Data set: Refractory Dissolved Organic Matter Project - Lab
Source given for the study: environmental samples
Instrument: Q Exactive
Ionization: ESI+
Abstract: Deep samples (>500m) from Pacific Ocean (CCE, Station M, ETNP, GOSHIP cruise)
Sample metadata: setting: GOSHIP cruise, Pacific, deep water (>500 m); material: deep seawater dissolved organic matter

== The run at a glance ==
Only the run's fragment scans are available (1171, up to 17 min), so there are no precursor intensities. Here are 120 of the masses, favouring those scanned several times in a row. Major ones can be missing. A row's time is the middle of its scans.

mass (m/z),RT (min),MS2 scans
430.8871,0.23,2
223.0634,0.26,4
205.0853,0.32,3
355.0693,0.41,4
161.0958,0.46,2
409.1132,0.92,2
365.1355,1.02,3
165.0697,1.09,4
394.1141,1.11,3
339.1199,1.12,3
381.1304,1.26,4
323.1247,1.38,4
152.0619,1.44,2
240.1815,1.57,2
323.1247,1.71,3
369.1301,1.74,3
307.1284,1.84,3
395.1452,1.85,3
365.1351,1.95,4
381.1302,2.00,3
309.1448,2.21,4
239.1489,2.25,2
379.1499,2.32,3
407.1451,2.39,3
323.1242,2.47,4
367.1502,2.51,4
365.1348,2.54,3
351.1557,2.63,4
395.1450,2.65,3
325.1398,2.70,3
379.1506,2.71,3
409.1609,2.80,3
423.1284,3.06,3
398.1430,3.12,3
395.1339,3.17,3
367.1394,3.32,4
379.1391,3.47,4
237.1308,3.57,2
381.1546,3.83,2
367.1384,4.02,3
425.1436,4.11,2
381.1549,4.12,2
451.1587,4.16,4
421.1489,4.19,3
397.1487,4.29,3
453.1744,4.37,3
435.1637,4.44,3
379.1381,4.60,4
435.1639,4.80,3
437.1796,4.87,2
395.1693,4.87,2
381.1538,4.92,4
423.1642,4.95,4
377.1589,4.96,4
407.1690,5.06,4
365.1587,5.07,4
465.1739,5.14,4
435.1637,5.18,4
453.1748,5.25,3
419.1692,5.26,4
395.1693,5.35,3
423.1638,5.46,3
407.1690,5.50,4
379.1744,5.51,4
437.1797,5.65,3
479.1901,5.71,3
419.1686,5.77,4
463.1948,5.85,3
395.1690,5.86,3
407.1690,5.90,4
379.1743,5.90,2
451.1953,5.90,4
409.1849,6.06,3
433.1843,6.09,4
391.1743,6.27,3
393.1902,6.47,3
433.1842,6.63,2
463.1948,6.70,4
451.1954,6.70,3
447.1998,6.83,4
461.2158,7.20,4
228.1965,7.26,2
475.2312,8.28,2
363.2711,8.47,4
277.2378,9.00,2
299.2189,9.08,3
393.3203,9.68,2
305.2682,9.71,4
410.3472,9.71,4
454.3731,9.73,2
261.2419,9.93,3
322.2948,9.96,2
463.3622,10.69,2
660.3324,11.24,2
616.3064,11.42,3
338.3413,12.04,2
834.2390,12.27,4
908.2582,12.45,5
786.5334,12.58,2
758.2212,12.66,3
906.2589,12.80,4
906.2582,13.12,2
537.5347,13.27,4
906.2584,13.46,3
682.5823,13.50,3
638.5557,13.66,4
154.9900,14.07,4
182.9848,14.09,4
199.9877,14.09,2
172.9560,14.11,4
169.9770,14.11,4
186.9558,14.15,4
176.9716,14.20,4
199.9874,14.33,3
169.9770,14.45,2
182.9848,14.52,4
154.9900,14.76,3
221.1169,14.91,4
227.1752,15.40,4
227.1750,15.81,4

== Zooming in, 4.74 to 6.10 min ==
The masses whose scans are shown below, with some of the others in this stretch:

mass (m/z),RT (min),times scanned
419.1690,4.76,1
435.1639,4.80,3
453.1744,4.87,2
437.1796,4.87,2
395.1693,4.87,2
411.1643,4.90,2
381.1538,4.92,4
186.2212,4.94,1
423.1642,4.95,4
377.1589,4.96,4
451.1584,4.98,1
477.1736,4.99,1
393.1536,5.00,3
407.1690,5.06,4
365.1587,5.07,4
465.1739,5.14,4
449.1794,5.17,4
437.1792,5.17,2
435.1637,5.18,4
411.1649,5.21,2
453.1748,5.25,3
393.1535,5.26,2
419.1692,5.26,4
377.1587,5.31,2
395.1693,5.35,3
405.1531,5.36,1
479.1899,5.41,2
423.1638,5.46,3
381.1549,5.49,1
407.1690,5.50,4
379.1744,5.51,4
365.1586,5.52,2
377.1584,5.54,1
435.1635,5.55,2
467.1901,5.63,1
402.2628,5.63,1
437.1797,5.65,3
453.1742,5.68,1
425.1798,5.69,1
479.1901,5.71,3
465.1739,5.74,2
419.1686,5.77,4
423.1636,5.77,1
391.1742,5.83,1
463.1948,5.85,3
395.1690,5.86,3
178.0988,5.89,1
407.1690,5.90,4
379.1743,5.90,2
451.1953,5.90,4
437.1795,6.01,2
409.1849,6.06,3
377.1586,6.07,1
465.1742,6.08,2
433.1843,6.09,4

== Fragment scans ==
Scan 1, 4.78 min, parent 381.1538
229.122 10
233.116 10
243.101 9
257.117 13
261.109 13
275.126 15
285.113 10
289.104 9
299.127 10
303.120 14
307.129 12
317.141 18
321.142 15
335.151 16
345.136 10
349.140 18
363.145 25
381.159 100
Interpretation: No annotation.

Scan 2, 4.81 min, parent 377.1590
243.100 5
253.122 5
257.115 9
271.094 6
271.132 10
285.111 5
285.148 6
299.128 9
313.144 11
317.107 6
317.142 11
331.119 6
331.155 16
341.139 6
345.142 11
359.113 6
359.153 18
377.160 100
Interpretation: Ion formula probably C20H25O7+. A better scan would help confirm this.

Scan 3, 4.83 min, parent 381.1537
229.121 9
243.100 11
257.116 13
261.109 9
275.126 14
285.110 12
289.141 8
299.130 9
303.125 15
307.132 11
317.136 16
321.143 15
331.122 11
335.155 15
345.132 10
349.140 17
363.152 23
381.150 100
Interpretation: Precursor loses 2 H2O to 345.132, CH2O2 + H2O to 317.136.

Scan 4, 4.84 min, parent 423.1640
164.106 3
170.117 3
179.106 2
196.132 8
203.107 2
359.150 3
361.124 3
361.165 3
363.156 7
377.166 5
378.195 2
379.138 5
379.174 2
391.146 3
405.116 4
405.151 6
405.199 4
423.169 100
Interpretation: Precursor loses CO2 to 379.174. Small ions: 170.117 C9H16NO2+, 164.106 C10H14NO+.

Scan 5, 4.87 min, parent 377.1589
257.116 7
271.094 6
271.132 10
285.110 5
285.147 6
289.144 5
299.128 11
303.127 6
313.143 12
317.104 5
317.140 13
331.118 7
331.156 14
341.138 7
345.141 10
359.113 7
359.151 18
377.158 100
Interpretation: C20H25O7+; most likely C20H24O7 as [M+H]+. No structure assigned. Confidence 0.78.
Peaks: 257.116 C16H17O3+ loss of C4H8O4; 271.132 C17H19O3+ loss of C3H6O4; 285.110 C17H17O4+ loss of C3H8O3; 285.147 C18H21O3+ loss of C2H4O4; 289.144 C17H21O4+ loss of C3H4O3; 299.128 C18H19O4+ loss of C2H6O3; 313.143 C19H21O4+ loss of CH2O2 + H2O; 331.118 C18H19O6+ loss of C2H6O; 341.138 C20H21O5+ loss of 2 H2O; 377.158 C20H25O7+ (precursor)

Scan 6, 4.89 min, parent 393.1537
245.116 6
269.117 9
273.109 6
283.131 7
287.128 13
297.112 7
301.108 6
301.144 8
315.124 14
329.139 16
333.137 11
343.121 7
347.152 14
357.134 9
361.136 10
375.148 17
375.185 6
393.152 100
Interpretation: Composition C20H25O8+; not identified further. A better scan would help confirm this.

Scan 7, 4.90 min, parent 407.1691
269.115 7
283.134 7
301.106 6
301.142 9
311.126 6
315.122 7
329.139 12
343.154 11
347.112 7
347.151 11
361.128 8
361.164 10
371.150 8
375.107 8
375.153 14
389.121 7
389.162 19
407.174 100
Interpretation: Precursor loses CH2O2 to 361.164.

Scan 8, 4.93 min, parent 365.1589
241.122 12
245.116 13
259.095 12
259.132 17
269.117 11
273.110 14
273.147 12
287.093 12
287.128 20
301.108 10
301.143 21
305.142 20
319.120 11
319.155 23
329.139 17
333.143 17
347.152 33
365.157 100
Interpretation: C19H25O7+; most likely C19H24O7 as [M+H]+. No structure assigned.

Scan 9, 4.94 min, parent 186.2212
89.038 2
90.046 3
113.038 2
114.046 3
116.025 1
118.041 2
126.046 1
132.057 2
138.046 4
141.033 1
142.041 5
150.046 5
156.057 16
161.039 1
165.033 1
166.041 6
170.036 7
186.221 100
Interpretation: Ion formula probably C12H28N+. The call may need more than this one scan.

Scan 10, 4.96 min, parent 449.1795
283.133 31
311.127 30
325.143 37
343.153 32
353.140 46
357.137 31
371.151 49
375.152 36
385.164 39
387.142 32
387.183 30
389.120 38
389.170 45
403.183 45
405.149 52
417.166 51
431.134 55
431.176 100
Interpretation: C23H29O9+; most likely C23H28O9 as [M+H]+. No structure assigned.

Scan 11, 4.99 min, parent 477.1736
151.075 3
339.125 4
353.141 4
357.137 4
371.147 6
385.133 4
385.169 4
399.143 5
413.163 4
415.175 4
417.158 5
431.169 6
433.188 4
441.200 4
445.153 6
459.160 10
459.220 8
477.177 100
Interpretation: Precursor loses CH2O2 to 431.169. Small ions: 151.075 C9H11O2+.

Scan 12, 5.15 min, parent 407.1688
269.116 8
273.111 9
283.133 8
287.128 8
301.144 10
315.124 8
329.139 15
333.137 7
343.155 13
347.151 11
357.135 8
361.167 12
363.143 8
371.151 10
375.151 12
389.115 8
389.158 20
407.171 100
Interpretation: Precursor loses H2O to 389.158.

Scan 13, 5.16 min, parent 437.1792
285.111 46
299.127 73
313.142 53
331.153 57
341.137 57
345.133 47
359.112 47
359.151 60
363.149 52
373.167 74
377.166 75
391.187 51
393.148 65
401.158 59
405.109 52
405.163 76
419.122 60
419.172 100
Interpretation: Ion formula probably C22H29O9+.

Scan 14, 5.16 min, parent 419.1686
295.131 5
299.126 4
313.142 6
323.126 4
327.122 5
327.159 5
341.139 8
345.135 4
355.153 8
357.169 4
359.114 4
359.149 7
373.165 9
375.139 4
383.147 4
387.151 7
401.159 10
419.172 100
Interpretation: Precursor loses 2 H2O to 383.147, CH2O2 + H2O to 355.153.

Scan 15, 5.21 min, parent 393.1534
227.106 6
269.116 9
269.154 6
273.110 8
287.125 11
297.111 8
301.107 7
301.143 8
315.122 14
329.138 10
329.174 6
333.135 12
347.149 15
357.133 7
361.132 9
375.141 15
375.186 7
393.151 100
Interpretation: C20H25O8+; most likely C20H24O8 as [M+H]+. No structure assigned. Confidence 0.86.
Peaks: 227.106 C15H15O2+ loss of C5H10O6; 269.116 C17H17O3+ loss of C3H8O5; 269.154 C18H21O2+ loss of C2H4O6; 297.111 C18H17O4+; 301.107 C17H17O5+ loss of C3H8O3; 301.143 C18H21O4+ loss of C2H4O4; 315.122 C18H19O5+ loss of C2H6O3; 329.138 C19H21O5+ loss of CH2O2 + H2O; 347.149 C19H23O6+ loss of CH2O2; 357.133 C20H21O6+ loss of 2 H2O; 393.151 C20H25O8+ (precursor)

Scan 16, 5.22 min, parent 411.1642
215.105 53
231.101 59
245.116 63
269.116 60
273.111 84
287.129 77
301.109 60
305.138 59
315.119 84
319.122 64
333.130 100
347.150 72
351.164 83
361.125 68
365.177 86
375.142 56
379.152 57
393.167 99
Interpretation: Composition C20H27O9+; not identified further. A better scan would help confirm this.

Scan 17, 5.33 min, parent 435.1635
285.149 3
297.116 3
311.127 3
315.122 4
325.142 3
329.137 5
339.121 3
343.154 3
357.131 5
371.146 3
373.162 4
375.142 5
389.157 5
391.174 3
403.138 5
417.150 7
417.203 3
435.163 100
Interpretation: Composition C22H27O9+; not identified further. A better scan would help confirm this. Confidence 0.97.
Peaks: 285.149 C18H21O3+ loss of C4H6O6; 297.116 C11H21O9+ loss of C11H6; 311.127 C19H19O4+ loss of C3H8O5; 315.122 C18H19O5+ loss of C4H8O4; 325.142 C20H21O4+ loss of C2H6O5; 329.137 C19H21O5+ loss of C3H6O4; 339.121 C20H19O5+; 343.154 C20H23O5+ loss of C2H4O4; 357.131 C20H21O6+ loss of C2H6O3; 371.146 C21H23O6+ loss of CH2O2 + H2O; 375.142 C20H23O7+ loss of C2H4O2; 389.157 C21H25O7+ loss of CH2O2; 391.174 C21H27O7+ loss of CO2; 403.138 C21H23O8+ loss of CH4O; 435.163 C22H27O9+ (precursor)

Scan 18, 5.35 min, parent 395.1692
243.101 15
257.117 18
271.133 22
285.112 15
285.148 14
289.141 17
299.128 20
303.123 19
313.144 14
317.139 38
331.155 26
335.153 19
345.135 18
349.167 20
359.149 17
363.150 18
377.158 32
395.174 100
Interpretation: Precursor loses H2O to 377.158. Candidate ion formulas, none certain: C21H23N4O4+ 0.08.

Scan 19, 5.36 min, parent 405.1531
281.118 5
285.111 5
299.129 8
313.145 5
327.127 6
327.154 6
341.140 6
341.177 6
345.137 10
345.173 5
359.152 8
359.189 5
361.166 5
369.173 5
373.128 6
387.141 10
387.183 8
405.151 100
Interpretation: Composition C21H25O8+; not identified further. A better scan would help confirm this.

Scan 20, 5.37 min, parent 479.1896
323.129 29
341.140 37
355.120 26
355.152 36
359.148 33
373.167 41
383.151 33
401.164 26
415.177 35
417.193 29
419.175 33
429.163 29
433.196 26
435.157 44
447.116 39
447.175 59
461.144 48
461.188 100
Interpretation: Ion formula probably C24H31O10+. A better scan would help confirm this.

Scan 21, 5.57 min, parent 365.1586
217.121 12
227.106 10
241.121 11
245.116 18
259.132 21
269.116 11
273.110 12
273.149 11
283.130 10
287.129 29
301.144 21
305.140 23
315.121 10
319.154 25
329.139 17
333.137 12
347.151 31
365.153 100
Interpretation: Precursor loses CH2O2 to 319.154.

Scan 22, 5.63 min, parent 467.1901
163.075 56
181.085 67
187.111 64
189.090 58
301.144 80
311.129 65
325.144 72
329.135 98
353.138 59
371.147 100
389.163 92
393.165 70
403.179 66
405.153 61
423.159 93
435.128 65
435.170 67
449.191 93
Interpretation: Ion formula probably C23H31O10+.

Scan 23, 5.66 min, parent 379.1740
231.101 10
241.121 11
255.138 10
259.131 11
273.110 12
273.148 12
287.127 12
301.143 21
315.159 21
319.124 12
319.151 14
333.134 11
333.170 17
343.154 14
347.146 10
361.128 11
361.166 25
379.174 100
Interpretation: C20H27O7+; most likely C20H26O7 as [M+H]+. No structure assigned. Confidence 0.96.
Peaks: 231.101 C14H15O3+ loss of C6H12O4; 241.121 C16H17O2+ loss of C4H10O5; 259.131 C16H19O3+ loss of C4H8O4; 273.110 C16H17O4+ loss of C4H10O3; 273.148 C17H21O3+ loss of C3H6O4; 287.127 C17H19O4+ loss of C3H8O3; 301.143 C18H21O4+ loss of C2H6O3; 315.159 C19H23O4+ loss of CH2O2 + H2O; 343.154 C20H23O5+ loss of 2 H2O; 379.174 C20H27O7+ (precursor)

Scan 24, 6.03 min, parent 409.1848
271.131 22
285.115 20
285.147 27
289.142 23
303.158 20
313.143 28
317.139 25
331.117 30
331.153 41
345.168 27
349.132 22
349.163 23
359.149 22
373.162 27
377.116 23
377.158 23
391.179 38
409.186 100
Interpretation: C21H29O8+; most likely C21H28O8 as [M+H]+. No structure assigned. Confidence 0.95.
Peaks: 271.131 C17H19O3+ loss of C4H10O5; 285.147 C18H21O3+ loss of C3H8O5; 289.142 C17H21O4+ loss of C4H8O4; 303.158 C18H23O4+ loss of C3H6O4; 313.143 C19H21O4+; 331.117 C18H19O6+; 331.153 C19H23O5+ loss of C2H6O3; 345.168 C20H25O5+ loss of CH2O2 + H2O; 349.163 C19H25O6+ loss of C2H4O2; 359.149 C20H23O6+; 373.162 C21H25O6+ loss of 2 H2O; 377.158 C20H25O7+ loss of CH4O; 409.186 C21H29O8+ (precursor)

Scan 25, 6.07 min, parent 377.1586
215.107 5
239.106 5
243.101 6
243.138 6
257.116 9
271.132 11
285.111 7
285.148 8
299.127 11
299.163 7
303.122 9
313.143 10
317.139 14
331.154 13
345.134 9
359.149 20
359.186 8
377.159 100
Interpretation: Composition C20H25O7+; not identified further. Confidence 0.99.
Peaks: 215.107 C14H15O2+ loss of C6H10O5; 239.106 C16H15O2+ loss of C4H10O5; 243.101 C15H15O3+ loss of C5H10O4; 243.138 C16H19O2+ loss of C4H6O5; 257.116 C16H17O3+ loss of C4H8O4; 271.132 C17H19O3+ loss of C3H6O4; 285.111 C17H17O4+ loss of C3H8O3; 285.148 C18H21O3+ loss of C2H4O4; 299.127 C18H19O4+ loss of C2H6O3; 299.163 C19H23O3+ loss of CH2O4; 303.122 C17H19O5+ loss of C3H6O2; 313.143 C19H21O4+ loss of CH2O2 + H2O; 331.154 C19H23O5+ loss of CH2O2; 359.149 C20H23O6+ loss of H2O; 377.159 C20H25O7+ (precursor)

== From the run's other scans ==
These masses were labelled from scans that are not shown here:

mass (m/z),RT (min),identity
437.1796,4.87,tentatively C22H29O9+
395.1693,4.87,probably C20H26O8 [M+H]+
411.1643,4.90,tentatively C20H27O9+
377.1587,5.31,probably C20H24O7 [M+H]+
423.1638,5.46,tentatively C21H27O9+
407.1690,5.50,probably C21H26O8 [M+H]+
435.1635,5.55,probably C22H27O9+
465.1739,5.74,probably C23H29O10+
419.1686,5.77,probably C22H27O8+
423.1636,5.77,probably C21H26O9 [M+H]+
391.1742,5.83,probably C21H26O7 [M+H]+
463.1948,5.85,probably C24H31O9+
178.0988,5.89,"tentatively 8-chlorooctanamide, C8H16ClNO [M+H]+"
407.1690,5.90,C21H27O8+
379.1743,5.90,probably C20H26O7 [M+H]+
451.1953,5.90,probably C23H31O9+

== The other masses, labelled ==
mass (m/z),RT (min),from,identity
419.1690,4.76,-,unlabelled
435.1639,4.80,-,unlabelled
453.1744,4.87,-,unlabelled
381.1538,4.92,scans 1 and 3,unlabelled
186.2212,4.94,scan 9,tentatively C12H28N+
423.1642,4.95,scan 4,unlabelled
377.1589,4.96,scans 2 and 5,probably C20H24O7 [M+H]+
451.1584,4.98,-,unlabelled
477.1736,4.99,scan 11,unlabelled
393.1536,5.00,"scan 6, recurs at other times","probably C20H25O8+ (perhaps background, or a peak's tail)"
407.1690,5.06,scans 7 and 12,unlabelled
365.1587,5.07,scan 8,probably C19H24O7 [M+H]+
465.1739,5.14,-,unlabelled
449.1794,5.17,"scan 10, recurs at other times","probably C23H28O9 [M+H]+ (perhaps background, or a peak's tail)"
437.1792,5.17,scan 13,tentatively C22H29O9+
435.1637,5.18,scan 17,probably C22H27O9+
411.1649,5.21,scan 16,probably C20H27O9+
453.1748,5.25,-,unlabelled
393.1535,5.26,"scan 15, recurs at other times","probably C20H24O8 [M+H]+ (perhaps background, or a peak's tail)"
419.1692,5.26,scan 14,unlabelled
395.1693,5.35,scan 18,unlabelled
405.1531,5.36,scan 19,probably C21H25O8+
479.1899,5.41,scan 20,tentatively C24H31O10+
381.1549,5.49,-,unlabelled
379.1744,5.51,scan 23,probably C20H26O7 [M+H]+
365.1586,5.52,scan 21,unlabelled
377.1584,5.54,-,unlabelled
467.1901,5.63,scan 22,tentatively C23H31O10+
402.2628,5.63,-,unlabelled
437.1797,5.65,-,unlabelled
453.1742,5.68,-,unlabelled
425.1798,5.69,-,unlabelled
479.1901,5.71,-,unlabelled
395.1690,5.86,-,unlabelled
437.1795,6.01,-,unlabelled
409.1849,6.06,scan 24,probably C21H28O8 [M+H]+
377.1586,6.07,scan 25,C20H25O7+
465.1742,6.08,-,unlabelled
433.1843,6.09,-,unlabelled